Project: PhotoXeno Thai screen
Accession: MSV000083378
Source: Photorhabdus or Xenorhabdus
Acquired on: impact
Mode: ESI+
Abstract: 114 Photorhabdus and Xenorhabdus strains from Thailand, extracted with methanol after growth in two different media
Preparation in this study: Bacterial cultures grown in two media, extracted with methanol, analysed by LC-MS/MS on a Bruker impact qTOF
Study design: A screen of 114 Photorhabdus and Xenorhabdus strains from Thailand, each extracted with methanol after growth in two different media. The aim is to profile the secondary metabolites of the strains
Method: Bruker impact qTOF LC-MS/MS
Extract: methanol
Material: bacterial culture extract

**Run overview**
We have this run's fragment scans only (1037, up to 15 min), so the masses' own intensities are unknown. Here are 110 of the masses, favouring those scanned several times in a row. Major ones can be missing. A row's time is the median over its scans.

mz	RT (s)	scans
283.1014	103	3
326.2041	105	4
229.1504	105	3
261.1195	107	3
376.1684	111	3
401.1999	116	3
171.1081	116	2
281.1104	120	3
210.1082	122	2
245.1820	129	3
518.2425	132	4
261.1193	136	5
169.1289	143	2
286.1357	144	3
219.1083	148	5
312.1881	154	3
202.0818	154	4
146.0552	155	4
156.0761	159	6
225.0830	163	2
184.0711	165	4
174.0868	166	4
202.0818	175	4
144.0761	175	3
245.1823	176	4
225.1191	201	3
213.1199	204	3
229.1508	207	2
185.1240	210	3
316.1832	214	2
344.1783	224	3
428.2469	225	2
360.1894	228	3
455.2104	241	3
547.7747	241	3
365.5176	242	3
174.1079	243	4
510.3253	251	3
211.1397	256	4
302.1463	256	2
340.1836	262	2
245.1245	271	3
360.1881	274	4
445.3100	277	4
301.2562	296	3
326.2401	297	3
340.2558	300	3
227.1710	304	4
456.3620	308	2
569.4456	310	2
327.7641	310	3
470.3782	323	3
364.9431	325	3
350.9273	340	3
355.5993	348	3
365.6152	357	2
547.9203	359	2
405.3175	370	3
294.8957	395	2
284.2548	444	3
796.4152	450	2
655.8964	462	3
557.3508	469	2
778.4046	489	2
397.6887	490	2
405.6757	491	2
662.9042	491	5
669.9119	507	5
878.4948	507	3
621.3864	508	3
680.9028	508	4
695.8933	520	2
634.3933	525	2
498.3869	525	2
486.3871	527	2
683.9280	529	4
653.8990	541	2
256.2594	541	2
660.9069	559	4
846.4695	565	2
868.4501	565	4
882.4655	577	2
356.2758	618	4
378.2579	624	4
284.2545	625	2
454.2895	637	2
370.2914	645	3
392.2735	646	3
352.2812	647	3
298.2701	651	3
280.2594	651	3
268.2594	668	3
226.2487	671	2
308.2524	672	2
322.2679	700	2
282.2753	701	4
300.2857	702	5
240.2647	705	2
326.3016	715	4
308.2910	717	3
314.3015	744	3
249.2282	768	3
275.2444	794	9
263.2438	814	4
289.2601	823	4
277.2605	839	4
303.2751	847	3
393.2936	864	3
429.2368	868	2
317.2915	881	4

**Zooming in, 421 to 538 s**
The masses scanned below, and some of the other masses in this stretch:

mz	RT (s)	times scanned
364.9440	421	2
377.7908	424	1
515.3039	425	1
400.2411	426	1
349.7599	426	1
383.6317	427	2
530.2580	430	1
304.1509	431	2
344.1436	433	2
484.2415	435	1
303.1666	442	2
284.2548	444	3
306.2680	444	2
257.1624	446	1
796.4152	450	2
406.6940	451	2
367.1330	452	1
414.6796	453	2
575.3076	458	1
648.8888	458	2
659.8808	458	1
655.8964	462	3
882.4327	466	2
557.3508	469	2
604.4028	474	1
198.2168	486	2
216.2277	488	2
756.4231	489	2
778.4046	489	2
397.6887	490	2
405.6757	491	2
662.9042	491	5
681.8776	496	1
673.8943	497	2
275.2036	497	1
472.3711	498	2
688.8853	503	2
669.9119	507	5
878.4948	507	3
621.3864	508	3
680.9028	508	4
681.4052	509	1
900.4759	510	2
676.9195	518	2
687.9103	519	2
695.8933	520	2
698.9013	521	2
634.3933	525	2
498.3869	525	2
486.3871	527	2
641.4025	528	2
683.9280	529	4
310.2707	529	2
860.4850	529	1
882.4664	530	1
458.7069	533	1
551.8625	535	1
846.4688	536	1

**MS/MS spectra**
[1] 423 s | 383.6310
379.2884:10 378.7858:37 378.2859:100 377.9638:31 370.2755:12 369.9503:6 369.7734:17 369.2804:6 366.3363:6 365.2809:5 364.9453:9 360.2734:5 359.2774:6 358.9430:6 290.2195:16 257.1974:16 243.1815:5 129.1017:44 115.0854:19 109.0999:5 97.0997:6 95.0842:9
Fragments with one fitting formula: 115.0854 C5H11N2O+, 97.0997 C7H13+.

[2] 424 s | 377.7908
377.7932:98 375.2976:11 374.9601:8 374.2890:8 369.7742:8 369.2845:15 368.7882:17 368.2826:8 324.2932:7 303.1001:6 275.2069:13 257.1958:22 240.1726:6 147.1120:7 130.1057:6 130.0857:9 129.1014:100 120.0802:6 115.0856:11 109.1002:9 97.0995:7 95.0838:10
Fragments with one fitting formula: 115.0856 C5H11N2O+, 97.0995 C7H13+.

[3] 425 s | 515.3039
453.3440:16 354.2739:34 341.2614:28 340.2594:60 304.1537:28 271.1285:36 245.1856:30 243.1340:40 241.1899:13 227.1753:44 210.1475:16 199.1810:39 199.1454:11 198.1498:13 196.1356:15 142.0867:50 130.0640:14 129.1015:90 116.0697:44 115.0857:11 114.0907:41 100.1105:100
Fragments with one fitting formula: 116.0697 C5H10NO2+, 115.0857 C5H11N2O+, 100.1105 C6H14N+.

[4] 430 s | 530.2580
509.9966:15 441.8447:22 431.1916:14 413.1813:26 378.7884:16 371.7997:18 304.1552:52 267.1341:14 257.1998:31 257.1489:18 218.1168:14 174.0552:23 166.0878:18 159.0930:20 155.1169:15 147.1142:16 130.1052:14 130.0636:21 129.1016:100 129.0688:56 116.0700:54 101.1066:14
Fragments with one fitting formula: 116.0700 C5H10NO2+, 101.1066 C5H13N2+.

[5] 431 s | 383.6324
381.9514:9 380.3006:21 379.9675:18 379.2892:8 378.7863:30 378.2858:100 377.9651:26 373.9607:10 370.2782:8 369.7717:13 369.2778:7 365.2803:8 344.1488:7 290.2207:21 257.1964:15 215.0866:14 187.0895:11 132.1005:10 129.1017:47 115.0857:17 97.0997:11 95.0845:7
Fragments with one fitting formula: 115.0857 C5H11N2O+, 97.0997 C7H13+.

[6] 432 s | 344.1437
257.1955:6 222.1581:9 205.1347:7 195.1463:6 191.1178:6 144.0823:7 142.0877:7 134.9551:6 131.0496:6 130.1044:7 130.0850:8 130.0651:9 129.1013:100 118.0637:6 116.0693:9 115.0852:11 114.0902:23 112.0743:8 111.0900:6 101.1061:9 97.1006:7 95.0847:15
Candidate ion formulas, none certain: C14H22N3O7+ 0.16. Fragments with one fitting formula: 116.0693 C5H10NO2+, 115.0852 C5H11N2O+, 101.1061 C5H13N2+, 97.1006 C7H13+.

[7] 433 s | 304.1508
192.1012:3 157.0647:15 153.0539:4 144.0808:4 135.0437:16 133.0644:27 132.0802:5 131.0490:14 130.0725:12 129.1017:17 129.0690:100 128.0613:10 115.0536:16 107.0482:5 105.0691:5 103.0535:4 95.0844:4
Ion formula probably C17H22NO4+. This ion alone may not settle the call.
Peak assignments: m/z 157.0647 C11H9O+; m/z 144.0808 C10H10N+; m/z 135.0437 C8H7O2+; m/z 133.0644 C9H9O+; m/z 132.0802 C9H10N+; m/z 131.0490 C9H7O+; m/z 129.0690 C10H9+; m/z 115.0536 C9H7+; m/z 107.0482 C7H7O+; m/z 105.0691 C8H9+

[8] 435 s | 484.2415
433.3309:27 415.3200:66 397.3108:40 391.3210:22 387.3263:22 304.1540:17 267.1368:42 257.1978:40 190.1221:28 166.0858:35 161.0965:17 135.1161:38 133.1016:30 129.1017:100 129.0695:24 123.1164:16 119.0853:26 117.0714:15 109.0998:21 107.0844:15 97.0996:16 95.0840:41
C26H34N3O6+; most likely C26H33N3O6 as [M+H]+. No structure assigned. A better scan would help confirm this.
Peak assignments: m/z 304.1540 C17H22NO4+; m/z 267.1368 C18H19O2+; m/z 257.1978 C17H25N2+; m/z 190.1221 C12H16NO+; m/z 166.0858 C9H12NO2+; m/z 161.0965 C11H13O+; m/z 135.1161 C10H15+; m/z 133.1016 C10H13+; m/z 129.0695 C10H9+; m/z 123.1164 C9H15+; m/z 119.0853 C9H11+; m/z 109.0998 C8H13+; m/z 107.0844 C8H11+; m/z 97.0996 C7H13+; m/z 95.0840 C7H11+

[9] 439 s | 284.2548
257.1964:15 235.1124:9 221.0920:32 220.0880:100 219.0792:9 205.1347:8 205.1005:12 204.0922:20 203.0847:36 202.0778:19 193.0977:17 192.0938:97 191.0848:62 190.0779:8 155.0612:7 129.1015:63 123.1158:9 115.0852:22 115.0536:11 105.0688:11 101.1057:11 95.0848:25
No confident match or formula.

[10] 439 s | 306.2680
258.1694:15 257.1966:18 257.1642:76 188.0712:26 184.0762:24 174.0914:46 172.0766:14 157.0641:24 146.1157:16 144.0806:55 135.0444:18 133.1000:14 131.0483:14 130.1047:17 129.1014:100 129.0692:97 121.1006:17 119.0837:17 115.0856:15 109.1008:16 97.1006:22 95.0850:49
Fragments with one fitting formula: 97.1006 C7H13+.

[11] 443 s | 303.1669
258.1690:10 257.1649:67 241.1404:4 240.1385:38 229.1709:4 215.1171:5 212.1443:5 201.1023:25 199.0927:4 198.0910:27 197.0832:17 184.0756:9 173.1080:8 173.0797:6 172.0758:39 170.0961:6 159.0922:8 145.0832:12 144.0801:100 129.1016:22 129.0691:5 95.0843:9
Ion formula probably C17H23N2O3+.
Peak assignments: m/z 257.1649 C16H21N2O+ (loss of CH2O2); m/z 240.1385 C16H18NO+ (loss of CH5NO2); m/z 215.1171 C13H15N2O+ (loss of C4H8O2); m/z 212.1443 C15H18N+ (loss of C2H5NO3); m/z 201.1023 C12H13N2O+; m/z 198.0910 C13H12NO+; m/z 184.0756 C12H10NO+; m/z 173.1080 C11H13N2+; m/z 172.0758 C11H10NO+; m/z 170.0961 C12H12N+; m/z 159.0922 C10H11N2+; m/z 144.0801 C10H10N+; m/z 129.0691 C10H9+; m/z 95.0843 C7H11+

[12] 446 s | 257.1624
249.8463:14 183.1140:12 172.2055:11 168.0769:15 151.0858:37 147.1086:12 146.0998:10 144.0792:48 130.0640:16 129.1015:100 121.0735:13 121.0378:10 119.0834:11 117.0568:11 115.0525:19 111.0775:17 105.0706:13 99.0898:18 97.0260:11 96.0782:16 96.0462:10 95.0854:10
Candidate ion formulas, none certain: C16H21N2O+ 0.66. Top candidate: [M+H]+ of C16H20N2O. Under C16H21N2O+: fragment formulas: 183.1140 C14H15+, 151.0858 C8H11N2O+, 144.0792 C10H10N+, 130.0640 C9H8N+, 121.0735 C7H9N2+, 121.0378 C6H5N2O+, 119.0834 C9H11+, 115.0525 C9H7+, 105.0706 C8H9+, 99.0898 C5H11N2+, 95.0854 C7H11+.

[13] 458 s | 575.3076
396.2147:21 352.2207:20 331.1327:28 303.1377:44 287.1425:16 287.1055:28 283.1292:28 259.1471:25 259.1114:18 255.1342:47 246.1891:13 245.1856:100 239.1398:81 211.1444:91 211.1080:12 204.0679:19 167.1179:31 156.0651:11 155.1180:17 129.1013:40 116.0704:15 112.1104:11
Fragments with one fitting formula: 116.0704 C5H10NO2+, 112.1104 C7H14N+.

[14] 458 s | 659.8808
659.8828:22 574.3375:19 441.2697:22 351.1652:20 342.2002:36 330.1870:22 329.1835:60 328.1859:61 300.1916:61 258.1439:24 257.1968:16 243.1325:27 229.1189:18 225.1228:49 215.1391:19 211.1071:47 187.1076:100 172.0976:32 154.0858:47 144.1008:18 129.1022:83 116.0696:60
Fragments with one fitting formula: 116.0696 C5H10NO2+.

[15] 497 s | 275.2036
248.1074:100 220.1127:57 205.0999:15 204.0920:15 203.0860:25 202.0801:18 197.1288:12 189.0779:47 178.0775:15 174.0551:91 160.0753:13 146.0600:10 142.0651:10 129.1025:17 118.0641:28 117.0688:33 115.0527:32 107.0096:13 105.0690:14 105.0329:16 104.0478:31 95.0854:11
Likely calcium adduct ion: CaC17H31+.

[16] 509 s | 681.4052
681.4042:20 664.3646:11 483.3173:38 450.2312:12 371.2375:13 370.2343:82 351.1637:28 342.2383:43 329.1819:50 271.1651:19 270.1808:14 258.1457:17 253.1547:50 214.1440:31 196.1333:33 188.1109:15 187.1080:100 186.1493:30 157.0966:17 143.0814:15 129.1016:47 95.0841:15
No annotation.

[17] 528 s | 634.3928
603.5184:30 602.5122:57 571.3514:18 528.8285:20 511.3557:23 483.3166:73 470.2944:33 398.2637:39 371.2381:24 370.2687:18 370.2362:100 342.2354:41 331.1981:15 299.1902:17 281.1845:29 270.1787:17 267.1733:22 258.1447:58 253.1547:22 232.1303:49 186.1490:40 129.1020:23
Candidate ion formulas, none certain: C35H56NO9+ 0.09.

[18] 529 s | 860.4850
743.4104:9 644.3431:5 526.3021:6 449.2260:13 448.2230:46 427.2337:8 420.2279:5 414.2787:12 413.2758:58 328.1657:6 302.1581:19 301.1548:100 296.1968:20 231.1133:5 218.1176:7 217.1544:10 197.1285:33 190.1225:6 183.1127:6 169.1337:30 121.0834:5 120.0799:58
Tentatively xentrivalpeptide A, CC(C)C(NC(=O)Cc1ccccc1)C(=O)NC1C(=O)NC(Cc2ccccc2)C(=O)N2CCCC2C(=O)NC(C(C)C)C(=O)NC(C(C)C)C(=O)NC(C(C)C)C(=O)OC1C or a related isomer (C46H65N7O9, [M+H]+).
Possible structures for C46H65N7O9 [M+H]+ (probability): 0.14 xentrivalpeptide A, CC(C)C(NC(=O)Cc1ccccc1)C(=O)NC1C(=O)NC(Cc2ccccc2)C(=O)N2CCCC2C(=O)NC(C(C)C)C(=O)NC(C(C)C)C(=O)NC(C(C)C)C(=O)OC1C; 0.86 something else
Peak assignments: m/z 218.1176 C13H16NO2+; m/z 217.1544 C10H21N2O3+; m/z 197.1285 C10H17N2O2+; m/z 190.1225 C12H16NO+; m/z 183.1127 C9H15N2O2+; m/z 169.1337 C9H17N2O+; m/z 120.0799 C8H10N+

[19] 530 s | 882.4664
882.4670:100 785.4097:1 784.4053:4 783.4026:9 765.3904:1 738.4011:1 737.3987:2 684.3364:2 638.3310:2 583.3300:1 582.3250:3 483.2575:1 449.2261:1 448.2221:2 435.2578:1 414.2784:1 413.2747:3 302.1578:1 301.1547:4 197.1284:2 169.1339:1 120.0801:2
Comes out with scan 18, and together they fit one molecule, C46H65N7O9, as [M+H]+ there and [M+Na]+ here. [M+Na]+ of C46H65N7O9: xentrivalpeptide A, CC(C)C(NC(=O)Cc1ccccc1)C(=O)NC1C(=O)NC(Cc2ccccc2)C(=O)N2CCCC2C(=O)NC(C(C)C)C(=O)NC(C(C)C)C(=O)NC(C(C)C)C(=O)OC1C, or an isomer much like it.
Possible structures for C46H65N7O9 [M+Na]+ (probability): 0.43 xentrivalpeptide A, CC(C)C(NC(=O)Cc1ccccc1)C(=O)NC1C(=O)NC(Cc2ccccc2)C(=O)N2CCCC2C(=O)NC(C(C)C)C(=O)NC(C(C)C)C(=O)NC(C(C)C)C(=O)OC1C; 0.57 something else
Peak assignments: m/z 882.4670 C46H65N7NaO9+ precursor; m/z 169.1339 C9H17N2O+; m/z 120.0801 C8H10N+

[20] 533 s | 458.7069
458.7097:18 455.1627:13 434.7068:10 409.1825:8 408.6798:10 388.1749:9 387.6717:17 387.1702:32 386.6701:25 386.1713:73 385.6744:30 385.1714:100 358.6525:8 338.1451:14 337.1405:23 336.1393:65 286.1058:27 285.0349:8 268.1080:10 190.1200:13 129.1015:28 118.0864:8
Fragments with one fitting formula: 118.0864 C5H12NO2+.

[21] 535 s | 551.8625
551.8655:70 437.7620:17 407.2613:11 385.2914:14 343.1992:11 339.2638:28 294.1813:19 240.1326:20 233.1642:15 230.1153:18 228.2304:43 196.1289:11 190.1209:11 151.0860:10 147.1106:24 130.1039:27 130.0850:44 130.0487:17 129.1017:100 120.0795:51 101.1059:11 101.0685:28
Fragments with one fitting formula: 147.1106 C6H15N2O2+, 101.1059 C5H13N2+, 101.0685 C4H9N2O+.

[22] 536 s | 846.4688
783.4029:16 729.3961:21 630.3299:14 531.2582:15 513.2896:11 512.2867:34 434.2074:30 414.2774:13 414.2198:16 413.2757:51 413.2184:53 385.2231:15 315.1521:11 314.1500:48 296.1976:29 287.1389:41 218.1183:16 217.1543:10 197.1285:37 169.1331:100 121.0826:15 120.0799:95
C45H64N7O9+; most likely C45H63N7O9 as [M+H]+. No structure assigned.
Peak assignments: m/z 783.4029 C43H55N6O8+; m/z 218.1183 C13H16NO2+; m/z 217.1543 C10H21N2O3+; m/z 197.1285 C10H17N2O2+; m/z 169.1331 C9H17N2O+; m/z 120.0799 C8H10N+

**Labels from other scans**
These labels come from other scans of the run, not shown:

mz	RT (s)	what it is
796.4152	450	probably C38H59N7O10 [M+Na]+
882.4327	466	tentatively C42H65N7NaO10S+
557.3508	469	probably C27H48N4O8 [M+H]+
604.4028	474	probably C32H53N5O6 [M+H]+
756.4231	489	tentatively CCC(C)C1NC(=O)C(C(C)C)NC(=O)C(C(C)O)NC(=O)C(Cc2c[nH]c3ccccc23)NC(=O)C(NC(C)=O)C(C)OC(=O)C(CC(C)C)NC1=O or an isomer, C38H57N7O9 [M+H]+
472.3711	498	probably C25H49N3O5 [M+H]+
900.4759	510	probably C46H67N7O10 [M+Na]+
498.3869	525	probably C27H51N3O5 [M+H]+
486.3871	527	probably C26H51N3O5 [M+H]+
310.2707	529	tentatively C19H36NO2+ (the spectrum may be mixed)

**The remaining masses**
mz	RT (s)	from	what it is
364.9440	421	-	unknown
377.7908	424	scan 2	unknown
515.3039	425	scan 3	unknown
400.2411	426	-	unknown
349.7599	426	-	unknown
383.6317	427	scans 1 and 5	unknown
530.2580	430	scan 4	unknown
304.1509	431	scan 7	tentatively C17H22NO4+
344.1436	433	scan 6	unknown
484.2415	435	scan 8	probably C26H33N3O6 [M+H]+
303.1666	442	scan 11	tentatively C17H23N2O3+
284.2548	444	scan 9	unknown
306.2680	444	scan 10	unknown
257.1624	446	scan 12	unknown
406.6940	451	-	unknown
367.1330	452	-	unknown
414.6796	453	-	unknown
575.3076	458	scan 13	unknown
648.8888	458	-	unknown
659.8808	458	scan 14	unknown
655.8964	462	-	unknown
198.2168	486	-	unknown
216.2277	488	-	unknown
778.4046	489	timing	probably [M+Na]+ of the molecule that gives 756.4231 (C38H57N7O9)
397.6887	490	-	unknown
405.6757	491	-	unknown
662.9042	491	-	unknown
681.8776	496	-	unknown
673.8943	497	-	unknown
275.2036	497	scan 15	probably a calcium adduct ion
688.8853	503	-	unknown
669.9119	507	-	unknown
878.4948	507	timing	probably [M+H]+ of the molecule that gives 900.4759 (C46H67N7O10)
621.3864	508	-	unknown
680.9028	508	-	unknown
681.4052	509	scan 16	unknown
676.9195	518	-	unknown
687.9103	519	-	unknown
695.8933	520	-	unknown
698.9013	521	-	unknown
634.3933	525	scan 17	unknown
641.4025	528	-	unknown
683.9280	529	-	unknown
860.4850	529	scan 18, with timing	probably [M+H]+ of the molecule that gives 882.4664 (xentrivalpeptide A or an isomer)
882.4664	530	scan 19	xentrivalpeptide A or an isomer, C46H65N7O9 [M+Na]+
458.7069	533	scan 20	unknown
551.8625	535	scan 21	unknown
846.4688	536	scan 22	probably C45H63N7O9 [M+H]+

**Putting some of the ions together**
- At 489 s, 2 masses probably come from one molecule, tentatively CCC(C)C1NC(=O)C(C(C)C)NC(=O)C(C(C)O)NC(=O)C(Cc2c[nH]c3ccccc23)NC(=O)C(NC(C)=O)C(C)OC(=O)C(CC(C)C)NC1=O or an isomer (C38H57N7O9): 756.4231 [M+H]+ and 778.4046 [M+Na]+.
- At 510 s, 2 masses probably come from one molecule, C46H67N7O10: 900.4759 [M+Na]+ and 878.4948 [M+H]+.
- At 530 s, 2 masses probably come from one molecule, xentrivalpeptide A or an isomer (C46H65N7O9): 882.4664 [M+Na]+ and 860.4850 [M+H]+.